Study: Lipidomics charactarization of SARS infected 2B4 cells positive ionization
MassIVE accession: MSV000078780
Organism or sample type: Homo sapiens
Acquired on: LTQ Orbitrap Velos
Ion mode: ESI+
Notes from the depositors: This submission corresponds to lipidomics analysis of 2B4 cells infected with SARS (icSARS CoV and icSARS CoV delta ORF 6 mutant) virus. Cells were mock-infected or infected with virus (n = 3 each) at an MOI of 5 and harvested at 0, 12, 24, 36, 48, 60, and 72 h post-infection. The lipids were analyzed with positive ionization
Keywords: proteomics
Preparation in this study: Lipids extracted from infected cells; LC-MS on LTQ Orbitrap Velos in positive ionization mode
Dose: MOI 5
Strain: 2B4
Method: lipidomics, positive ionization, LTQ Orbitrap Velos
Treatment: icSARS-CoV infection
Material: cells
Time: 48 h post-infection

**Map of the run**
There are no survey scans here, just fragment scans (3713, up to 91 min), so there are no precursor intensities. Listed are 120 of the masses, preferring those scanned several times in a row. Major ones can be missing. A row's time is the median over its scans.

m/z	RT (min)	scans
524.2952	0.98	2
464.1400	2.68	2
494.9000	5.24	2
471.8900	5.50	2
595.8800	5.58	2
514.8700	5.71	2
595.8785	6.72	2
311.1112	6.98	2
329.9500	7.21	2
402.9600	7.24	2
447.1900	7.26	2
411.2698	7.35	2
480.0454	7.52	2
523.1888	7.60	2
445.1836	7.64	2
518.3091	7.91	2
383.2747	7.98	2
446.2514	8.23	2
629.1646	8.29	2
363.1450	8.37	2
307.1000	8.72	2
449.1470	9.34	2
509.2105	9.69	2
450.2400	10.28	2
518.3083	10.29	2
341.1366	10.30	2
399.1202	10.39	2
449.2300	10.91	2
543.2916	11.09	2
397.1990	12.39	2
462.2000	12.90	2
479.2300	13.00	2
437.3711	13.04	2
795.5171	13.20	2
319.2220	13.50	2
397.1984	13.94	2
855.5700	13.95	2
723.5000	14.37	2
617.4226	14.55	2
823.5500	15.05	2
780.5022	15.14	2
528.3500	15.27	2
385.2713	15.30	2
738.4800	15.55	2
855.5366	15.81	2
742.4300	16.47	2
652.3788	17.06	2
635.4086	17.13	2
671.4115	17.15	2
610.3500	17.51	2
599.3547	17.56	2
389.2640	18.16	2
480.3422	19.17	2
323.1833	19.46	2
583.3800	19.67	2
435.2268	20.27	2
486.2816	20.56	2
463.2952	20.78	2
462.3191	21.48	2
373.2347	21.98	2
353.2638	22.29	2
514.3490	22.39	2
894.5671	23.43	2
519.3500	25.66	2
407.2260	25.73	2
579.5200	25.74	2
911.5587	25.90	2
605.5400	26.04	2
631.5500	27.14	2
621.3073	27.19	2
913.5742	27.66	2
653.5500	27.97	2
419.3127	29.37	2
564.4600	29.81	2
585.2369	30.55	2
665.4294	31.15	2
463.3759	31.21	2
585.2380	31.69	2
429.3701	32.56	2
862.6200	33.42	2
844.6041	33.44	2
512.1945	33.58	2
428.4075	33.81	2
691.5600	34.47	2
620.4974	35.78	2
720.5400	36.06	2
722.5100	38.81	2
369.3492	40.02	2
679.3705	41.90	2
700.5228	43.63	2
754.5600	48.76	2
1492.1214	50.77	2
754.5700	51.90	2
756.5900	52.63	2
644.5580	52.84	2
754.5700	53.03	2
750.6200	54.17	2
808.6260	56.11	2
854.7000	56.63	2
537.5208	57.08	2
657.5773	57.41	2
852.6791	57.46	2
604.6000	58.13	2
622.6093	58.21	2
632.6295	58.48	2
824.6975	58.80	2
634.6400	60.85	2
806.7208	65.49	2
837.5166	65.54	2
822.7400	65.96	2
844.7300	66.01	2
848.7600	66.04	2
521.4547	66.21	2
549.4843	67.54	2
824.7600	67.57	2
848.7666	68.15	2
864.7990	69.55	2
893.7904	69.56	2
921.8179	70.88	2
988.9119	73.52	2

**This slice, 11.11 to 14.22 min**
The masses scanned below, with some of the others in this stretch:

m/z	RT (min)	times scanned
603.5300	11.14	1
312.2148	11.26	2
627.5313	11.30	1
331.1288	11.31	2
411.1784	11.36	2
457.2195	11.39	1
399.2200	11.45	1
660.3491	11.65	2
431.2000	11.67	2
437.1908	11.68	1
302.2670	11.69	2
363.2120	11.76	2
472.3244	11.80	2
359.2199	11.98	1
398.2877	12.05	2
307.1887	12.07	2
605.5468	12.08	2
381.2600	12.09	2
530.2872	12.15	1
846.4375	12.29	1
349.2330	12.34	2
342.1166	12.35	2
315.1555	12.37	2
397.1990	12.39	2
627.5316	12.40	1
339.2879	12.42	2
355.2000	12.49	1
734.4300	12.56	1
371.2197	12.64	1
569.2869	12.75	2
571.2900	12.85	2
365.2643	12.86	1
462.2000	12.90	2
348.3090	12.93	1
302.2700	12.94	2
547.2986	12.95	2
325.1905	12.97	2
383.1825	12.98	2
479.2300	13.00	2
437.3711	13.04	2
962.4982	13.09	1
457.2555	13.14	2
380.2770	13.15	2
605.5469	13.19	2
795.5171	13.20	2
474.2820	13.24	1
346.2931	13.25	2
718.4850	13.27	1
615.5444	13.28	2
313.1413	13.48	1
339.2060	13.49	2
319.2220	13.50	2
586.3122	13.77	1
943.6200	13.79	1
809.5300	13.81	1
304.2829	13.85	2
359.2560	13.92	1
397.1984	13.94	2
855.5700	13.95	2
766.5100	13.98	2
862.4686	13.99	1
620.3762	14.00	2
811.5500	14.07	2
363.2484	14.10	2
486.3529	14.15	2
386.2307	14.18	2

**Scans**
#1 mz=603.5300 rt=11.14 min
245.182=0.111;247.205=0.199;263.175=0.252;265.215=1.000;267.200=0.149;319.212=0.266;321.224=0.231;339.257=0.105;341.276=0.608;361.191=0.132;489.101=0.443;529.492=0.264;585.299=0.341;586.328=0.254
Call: Ion formula probably C39H71O4+. A better scan would help confirm this.

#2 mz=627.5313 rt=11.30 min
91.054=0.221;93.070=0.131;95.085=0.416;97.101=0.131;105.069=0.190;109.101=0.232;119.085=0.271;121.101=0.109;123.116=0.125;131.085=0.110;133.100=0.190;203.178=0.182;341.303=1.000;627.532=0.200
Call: Likely formula C41H72O5 ([M+H-H2O]+, ion C41H71O4+). Class: Glycerolipids.
Peaks: 91.054 C7H7+; 93.070 C7H9+; 95.085 C7H11+; 97.101 C7H13+; 105.069 C8H9+; 109.101 C8H13+; 119.085 C9H11+; 121.101 C9H13+; 123.116 C9H15+; 131.085 C10H11+; 133.100 C10H13+; 203.178 C15H23+; 341.303 C21H41O3+; 627.532 precursor

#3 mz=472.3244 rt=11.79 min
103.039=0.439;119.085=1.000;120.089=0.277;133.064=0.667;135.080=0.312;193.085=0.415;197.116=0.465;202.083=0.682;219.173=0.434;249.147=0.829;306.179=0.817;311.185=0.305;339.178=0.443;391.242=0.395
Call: Low-mass fragments fit 135.080 C9H11O+, 119.085 C9H11+, 103.039 C4H7O3+. Formula: undetermined. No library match.

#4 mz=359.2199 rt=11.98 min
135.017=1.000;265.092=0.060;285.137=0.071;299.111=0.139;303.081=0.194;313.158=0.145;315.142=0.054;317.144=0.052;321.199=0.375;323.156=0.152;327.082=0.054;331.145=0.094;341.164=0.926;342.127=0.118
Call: Composition C22H31O4+; not identified further. A better scan would help confirm this. Some main peaks are unassigned, so the spectrum may be mixed.

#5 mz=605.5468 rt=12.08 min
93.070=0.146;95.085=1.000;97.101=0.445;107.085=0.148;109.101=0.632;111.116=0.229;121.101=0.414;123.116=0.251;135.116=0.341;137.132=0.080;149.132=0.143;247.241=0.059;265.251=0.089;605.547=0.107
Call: Likely formula C39H74O5 ([M+H-H2O]+, ion C39H73O4+). Class: Glycerolipids.
Peaks: 93.070 C7H9+; 95.085 C7H11+; 97.101 C7H13+; 107.085 C8H11+; 109.101 C8H13+; 111.116 C8H15+; 121.101 C9H13+; 123.116 C9H15+; 135.116 C10H15+; 137.132 C10H17+; 149.132 C11H17+; 247.241 C18H31+; 265.251 C18H33O+; 605.547 precursor

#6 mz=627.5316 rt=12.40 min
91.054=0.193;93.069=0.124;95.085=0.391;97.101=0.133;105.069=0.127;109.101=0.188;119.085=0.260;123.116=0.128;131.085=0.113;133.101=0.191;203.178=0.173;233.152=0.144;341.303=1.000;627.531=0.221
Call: Likely formula C41H72O5 ([M+H-H2O]+, ion C41H71O4+). Class: Glycerolipids.
Peaks: 91.054 C7H7+; 93.069 C7H9+; 95.085 C7H11+; 97.101 C7H13+; 105.069 C8H9+; 109.101 C8H13+; 119.085 C9H11+; 123.116 C9H15+; 131.085 C10H11+; 133.101 C10H13+; 203.178 C15H23+; 233.152 C15H21O2+; 341.303 C21H41O3+; 627.531 precursor

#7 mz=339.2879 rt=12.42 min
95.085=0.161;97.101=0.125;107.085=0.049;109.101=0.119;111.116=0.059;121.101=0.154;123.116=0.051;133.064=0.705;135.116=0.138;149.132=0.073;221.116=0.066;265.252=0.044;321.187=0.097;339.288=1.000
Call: Composition C21H39O3+; not identified further. Possibly formed in the source.
Peaks: 95.085 C7H11+; 97.101 C7H13+; 107.085 C8H11+; 109.101 C8H13+; 111.116 C8H15+; 121.101 C9H13+; 123.116 C9H15+; 133.064 C9H9O+; 135.116 C10H15+; 149.132 C11H17+; 265.252 C18H33O+ (loss of C3H6O2); 339.288 precursor

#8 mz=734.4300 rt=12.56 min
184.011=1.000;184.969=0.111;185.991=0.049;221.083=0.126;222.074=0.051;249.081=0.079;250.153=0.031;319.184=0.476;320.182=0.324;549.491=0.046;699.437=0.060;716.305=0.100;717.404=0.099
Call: Ranked ion formulas (unconfirmed): C40H61N3NaO8+, score 0.21. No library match.

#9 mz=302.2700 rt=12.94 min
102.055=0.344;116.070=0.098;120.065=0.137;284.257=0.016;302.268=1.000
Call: Likely formula C17H35NO3 ([M+H]+, ion C17H36NO3+).
Peaks: 102.055 C4H8NO2+; 116.070 C5H10NO2+; 120.065 C4H10NO3+; 284.257 C17H34NO2+ (loss of H2O); 302.268 precursor

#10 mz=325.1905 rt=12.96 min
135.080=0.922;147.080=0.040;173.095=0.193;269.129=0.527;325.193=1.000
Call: Neutral losses: C4H8 to 269.129. Low-mass fragments fit 135.080 C9H11O+. Ranked ion formulas (unconfirmed): C18H30O3P+, score 0.19; C19H30ClO2+, score 0.11. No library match.

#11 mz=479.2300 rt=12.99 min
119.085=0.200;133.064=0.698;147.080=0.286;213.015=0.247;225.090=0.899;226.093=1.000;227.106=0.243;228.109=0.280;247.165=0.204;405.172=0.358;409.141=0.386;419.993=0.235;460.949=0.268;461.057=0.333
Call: Low-mass fragments fit 119.085 C9H11+. Formula: undetermined. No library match.

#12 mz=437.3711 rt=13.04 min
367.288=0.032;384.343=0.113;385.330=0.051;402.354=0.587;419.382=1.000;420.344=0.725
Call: Ion formula probably C26H49N2O3+. A better scan would help confirm this. Some main peaks are unassigned, so the spectrum may be mixed.

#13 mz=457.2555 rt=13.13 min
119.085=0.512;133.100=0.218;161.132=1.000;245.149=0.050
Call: Ion formula probably C27H37O6+. A better scan would help confirm this.
Peaks: 119.085 C9H11+; 133.100 C10H13+; 161.132 C12H17+

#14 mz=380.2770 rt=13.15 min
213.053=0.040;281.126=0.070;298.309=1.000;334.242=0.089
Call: Ion formula probably C22H38NO4+. A better scan would help confirm this. Some main peaks are unassigned, so the spectrum may be mixed.

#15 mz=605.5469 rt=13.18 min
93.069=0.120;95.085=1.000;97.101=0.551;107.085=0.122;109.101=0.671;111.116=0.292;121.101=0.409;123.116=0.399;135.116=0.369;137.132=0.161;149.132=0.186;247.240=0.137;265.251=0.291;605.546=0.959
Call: Likely formula C39H74O5 ([M+H-H2O]+, ion C39H73O4+). Class: Glycerolipids.
Peaks: 93.069 C7H9+; 95.085 C7H11+; 97.101 C7H13+; 107.085 C8H11+; 109.101 C8H13+; 111.116 C8H15+; 121.101 C9H13+; 123.116 C9H15+; 135.116 C10H15+; 137.132 C10H17+; 149.132 C11H17+; 247.240 C18H31+; 265.251 C18H33O+; 605.546 precursor

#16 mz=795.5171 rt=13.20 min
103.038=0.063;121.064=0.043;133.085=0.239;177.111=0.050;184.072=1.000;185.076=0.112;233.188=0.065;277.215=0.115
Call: Low-mass fragments fit 133.085 C6H13O3+, 103.038 C4H7O3+. Possible markers: 133.085 (polyethylene glycol unit). Formula: undetermined. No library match.

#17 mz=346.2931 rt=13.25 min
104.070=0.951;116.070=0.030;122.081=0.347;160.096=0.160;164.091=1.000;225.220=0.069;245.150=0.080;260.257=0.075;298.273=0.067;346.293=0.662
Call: Composition C19H40NO4+; not identified further.
Peaks: 104.070 C4H10NO2+; 122.081 C4H12NO3+; 160.096 C7H14NO3+; 164.091 C6H14NO4+; 225.220 C15H29O+; 260.257 C15H34NO2+ (loss of C4H6O2); 298.273 C18H36NO2+ (loss of CH4O2); 346.293 precursor

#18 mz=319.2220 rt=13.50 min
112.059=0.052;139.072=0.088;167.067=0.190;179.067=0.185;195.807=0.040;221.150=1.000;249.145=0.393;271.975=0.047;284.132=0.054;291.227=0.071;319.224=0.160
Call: Ranked ion formulas (unconfirmed): C18H32NaO3+, score 0.09. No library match.

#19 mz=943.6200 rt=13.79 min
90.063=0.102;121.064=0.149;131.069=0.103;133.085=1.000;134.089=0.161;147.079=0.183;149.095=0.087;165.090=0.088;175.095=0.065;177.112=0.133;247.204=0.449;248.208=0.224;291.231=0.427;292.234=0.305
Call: Low-mass fragments fit 133.085 C6H13O3+, 131.069 C6H11O3+, 121.064 C8H9O+. Possible markers: 133.085 (polyethylene glycol unit). Formula: undetermined. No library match.

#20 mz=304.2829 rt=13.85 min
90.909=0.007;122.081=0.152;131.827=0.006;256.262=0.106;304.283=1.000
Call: Ion formula probably C17H38NO3+.
Peaks: 122.081 C4H12NO3+; 256.262 C16H34NO+ (loss of CH4O2); 304.283 precursor

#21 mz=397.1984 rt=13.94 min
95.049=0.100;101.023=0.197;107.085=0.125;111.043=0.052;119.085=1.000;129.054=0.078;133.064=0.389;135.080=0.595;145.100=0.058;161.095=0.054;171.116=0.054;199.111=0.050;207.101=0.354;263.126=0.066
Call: Likely formula C24H28O5 ([M+H]+, ion C24H29O5+).
Peaks: 95.049 C6H7O+; 101.023 C4H5O3+; 107.085 C8H11+; 111.043 C6H7O2+; 119.085 C9H11+; 129.054 C6H9O3+; 133.064 C9H9O+; 135.080 C9H11O+; 145.100 C11H13+; 161.095 C11H13O+; 171.116 C13H15+; 199.111 C14H15O+; 207.101 C12H15O3+; 263.126 C15H19O4+

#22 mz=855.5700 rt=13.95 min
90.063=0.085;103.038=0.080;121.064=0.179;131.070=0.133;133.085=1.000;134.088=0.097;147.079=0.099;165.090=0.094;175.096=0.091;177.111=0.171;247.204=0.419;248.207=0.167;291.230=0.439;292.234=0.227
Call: Low-mass fragments fit 133.085 C6H13O3+, 131.070 C6H11O3+, 121.064 C8H9O+, 103.038 C4H7O3+. Possible markers: 133.085 (polyethylene glycol unit). Formula: undetermined. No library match.

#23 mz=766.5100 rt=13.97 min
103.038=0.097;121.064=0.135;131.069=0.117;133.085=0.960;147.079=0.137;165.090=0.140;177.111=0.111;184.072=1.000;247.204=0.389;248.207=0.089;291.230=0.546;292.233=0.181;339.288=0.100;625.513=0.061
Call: Low-mass fragments fit 133.085 C6H13O3+, 131.069 C6H11O3+, 121.064 C8H9O+, 103.038 C4H7O3+. Possible markers: 133.085 (polyethylene glycol unit). Formula: undetermined. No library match.

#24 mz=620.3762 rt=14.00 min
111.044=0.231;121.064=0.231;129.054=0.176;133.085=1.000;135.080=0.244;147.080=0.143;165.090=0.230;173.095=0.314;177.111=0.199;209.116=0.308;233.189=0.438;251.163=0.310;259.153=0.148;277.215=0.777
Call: Ranked ion formulas (unconfirmed): C34H54NO9+, score 0.74. The first would be C34H50O9 as [M+NH4]+. If C34H54NO9+: assigned ions: 277.215 C18H29O2+, 259.153 C13H23O5+, 251.163 C15H23O3+, 233.189 C16H25O+, 209.116 C12H17O3+, 173.095 C12H13O+, 165.090 C10H13O2+, 147.080 C10H11O+, 135.080 C9H11O+, 129.054 C6H9O3+, 121.064 C8H9O+, 111.044 C6H7O2+. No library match.

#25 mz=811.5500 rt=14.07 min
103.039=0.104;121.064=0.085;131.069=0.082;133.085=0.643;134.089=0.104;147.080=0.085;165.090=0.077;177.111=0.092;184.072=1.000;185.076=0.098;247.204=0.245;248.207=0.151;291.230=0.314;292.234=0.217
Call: Low-mass fragments fit 133.085 C6H13O3+, 131.069 C6H11O3+, 121.064 C8H9O+, 103.039 C4H7O3+. Possible markers: 133.085 (polyethylene glycol unit). Formula: undetermined. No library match.

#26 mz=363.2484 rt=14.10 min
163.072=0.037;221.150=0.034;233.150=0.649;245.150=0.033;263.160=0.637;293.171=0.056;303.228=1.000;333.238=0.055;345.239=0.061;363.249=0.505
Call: Neutral losses: C2H4O2 to 303.228. Ranked ion formulas (unconfirmed): C20H36NaO4+, score 0.23. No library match.

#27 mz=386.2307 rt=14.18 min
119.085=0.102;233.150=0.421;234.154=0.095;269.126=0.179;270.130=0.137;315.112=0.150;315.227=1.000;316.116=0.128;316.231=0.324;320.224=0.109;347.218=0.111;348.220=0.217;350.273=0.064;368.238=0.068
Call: Ion formula probably C23H32NO4+. A better scan would help confirm this. Some main peaks are unassigned, so the spectrum may be mixed.

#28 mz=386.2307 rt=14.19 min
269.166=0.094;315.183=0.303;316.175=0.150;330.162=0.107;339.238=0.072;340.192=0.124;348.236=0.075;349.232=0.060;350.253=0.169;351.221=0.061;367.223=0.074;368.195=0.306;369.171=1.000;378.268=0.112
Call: Ion formula probably C23H32NO4+. A better scan would help confirm this. Some main peaks are unassigned, so the spectrum may be mixed.

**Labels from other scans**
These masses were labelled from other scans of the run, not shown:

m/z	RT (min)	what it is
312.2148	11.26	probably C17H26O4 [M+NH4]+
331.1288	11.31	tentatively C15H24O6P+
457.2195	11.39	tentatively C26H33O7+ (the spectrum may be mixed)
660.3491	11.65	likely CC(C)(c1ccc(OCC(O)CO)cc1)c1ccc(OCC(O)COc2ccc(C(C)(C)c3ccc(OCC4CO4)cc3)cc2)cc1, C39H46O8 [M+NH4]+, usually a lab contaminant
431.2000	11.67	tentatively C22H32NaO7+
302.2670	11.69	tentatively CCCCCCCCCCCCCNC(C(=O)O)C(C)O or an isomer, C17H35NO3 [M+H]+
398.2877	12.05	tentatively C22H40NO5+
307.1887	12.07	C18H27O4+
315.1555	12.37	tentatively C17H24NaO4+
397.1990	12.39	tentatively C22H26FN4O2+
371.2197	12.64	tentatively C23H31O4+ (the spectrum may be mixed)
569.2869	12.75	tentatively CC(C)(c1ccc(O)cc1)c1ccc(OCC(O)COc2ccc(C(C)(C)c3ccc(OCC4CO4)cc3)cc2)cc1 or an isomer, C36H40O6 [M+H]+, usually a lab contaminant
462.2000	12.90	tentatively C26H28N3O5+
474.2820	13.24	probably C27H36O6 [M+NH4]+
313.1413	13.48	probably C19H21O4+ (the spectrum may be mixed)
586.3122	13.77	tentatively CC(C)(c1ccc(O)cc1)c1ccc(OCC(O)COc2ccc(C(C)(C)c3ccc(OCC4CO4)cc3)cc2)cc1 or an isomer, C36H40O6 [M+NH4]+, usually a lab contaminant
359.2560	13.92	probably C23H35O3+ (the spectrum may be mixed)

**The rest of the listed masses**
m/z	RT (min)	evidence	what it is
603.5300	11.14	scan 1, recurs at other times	tentatively C39H71O4+ (perhaps background, or a peak's tail)
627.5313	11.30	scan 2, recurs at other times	probably C41H72O5 [M+H-H2O]+ (perhaps background, or a peak's tail)
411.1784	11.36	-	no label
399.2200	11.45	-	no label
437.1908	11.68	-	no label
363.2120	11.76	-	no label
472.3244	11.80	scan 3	no label
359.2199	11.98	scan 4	probably C22H31O4+ (the spectrum may be mixed)
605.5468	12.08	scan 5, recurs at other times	probably C39H74O5 [M+H-H2O]+ (perhaps background, or a peak's tail)
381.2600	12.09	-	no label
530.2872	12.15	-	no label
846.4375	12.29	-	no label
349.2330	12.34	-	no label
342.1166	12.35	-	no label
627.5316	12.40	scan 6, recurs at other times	probably C41H72O5 [M+H-H2O]+ (perhaps background, or a peak's tail)
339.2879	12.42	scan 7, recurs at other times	C21H39O3+ (perhaps background, or a peak's tail)
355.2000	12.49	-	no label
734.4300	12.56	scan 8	no label
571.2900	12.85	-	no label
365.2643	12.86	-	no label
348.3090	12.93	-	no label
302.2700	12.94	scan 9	probably C17H35NO3 [M+H]+
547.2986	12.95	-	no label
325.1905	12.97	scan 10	no label
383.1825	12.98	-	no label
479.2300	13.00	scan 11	no label
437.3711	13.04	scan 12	tentatively C26H49N2O3+ (the spectrum may be mixed)
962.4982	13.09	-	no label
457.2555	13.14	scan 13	tentatively C27H37O6+
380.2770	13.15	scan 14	tentatively C22H38NO4+ (the spectrum may be mixed)
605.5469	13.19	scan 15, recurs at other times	probably C39H74O5 [M+H-H2O]+ (perhaps background, or a peak's tail)
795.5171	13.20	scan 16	no label
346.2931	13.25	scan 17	C19H40NO4+
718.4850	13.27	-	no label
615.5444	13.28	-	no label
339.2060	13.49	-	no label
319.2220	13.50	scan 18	no label
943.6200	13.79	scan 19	no label
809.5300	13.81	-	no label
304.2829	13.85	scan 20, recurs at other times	tentatively C17H38NO3+ (perhaps background, or a peak's tail)
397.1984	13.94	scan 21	probably C24H28O5 [M+H]+
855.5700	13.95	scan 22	no label
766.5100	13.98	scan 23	no label
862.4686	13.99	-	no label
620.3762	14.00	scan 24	no label
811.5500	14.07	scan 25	no label
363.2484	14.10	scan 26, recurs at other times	no label (perhaps background, or a peak's tail)
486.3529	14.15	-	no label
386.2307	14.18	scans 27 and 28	tentatively C23H32NO4+ (the spectrum may be mixed)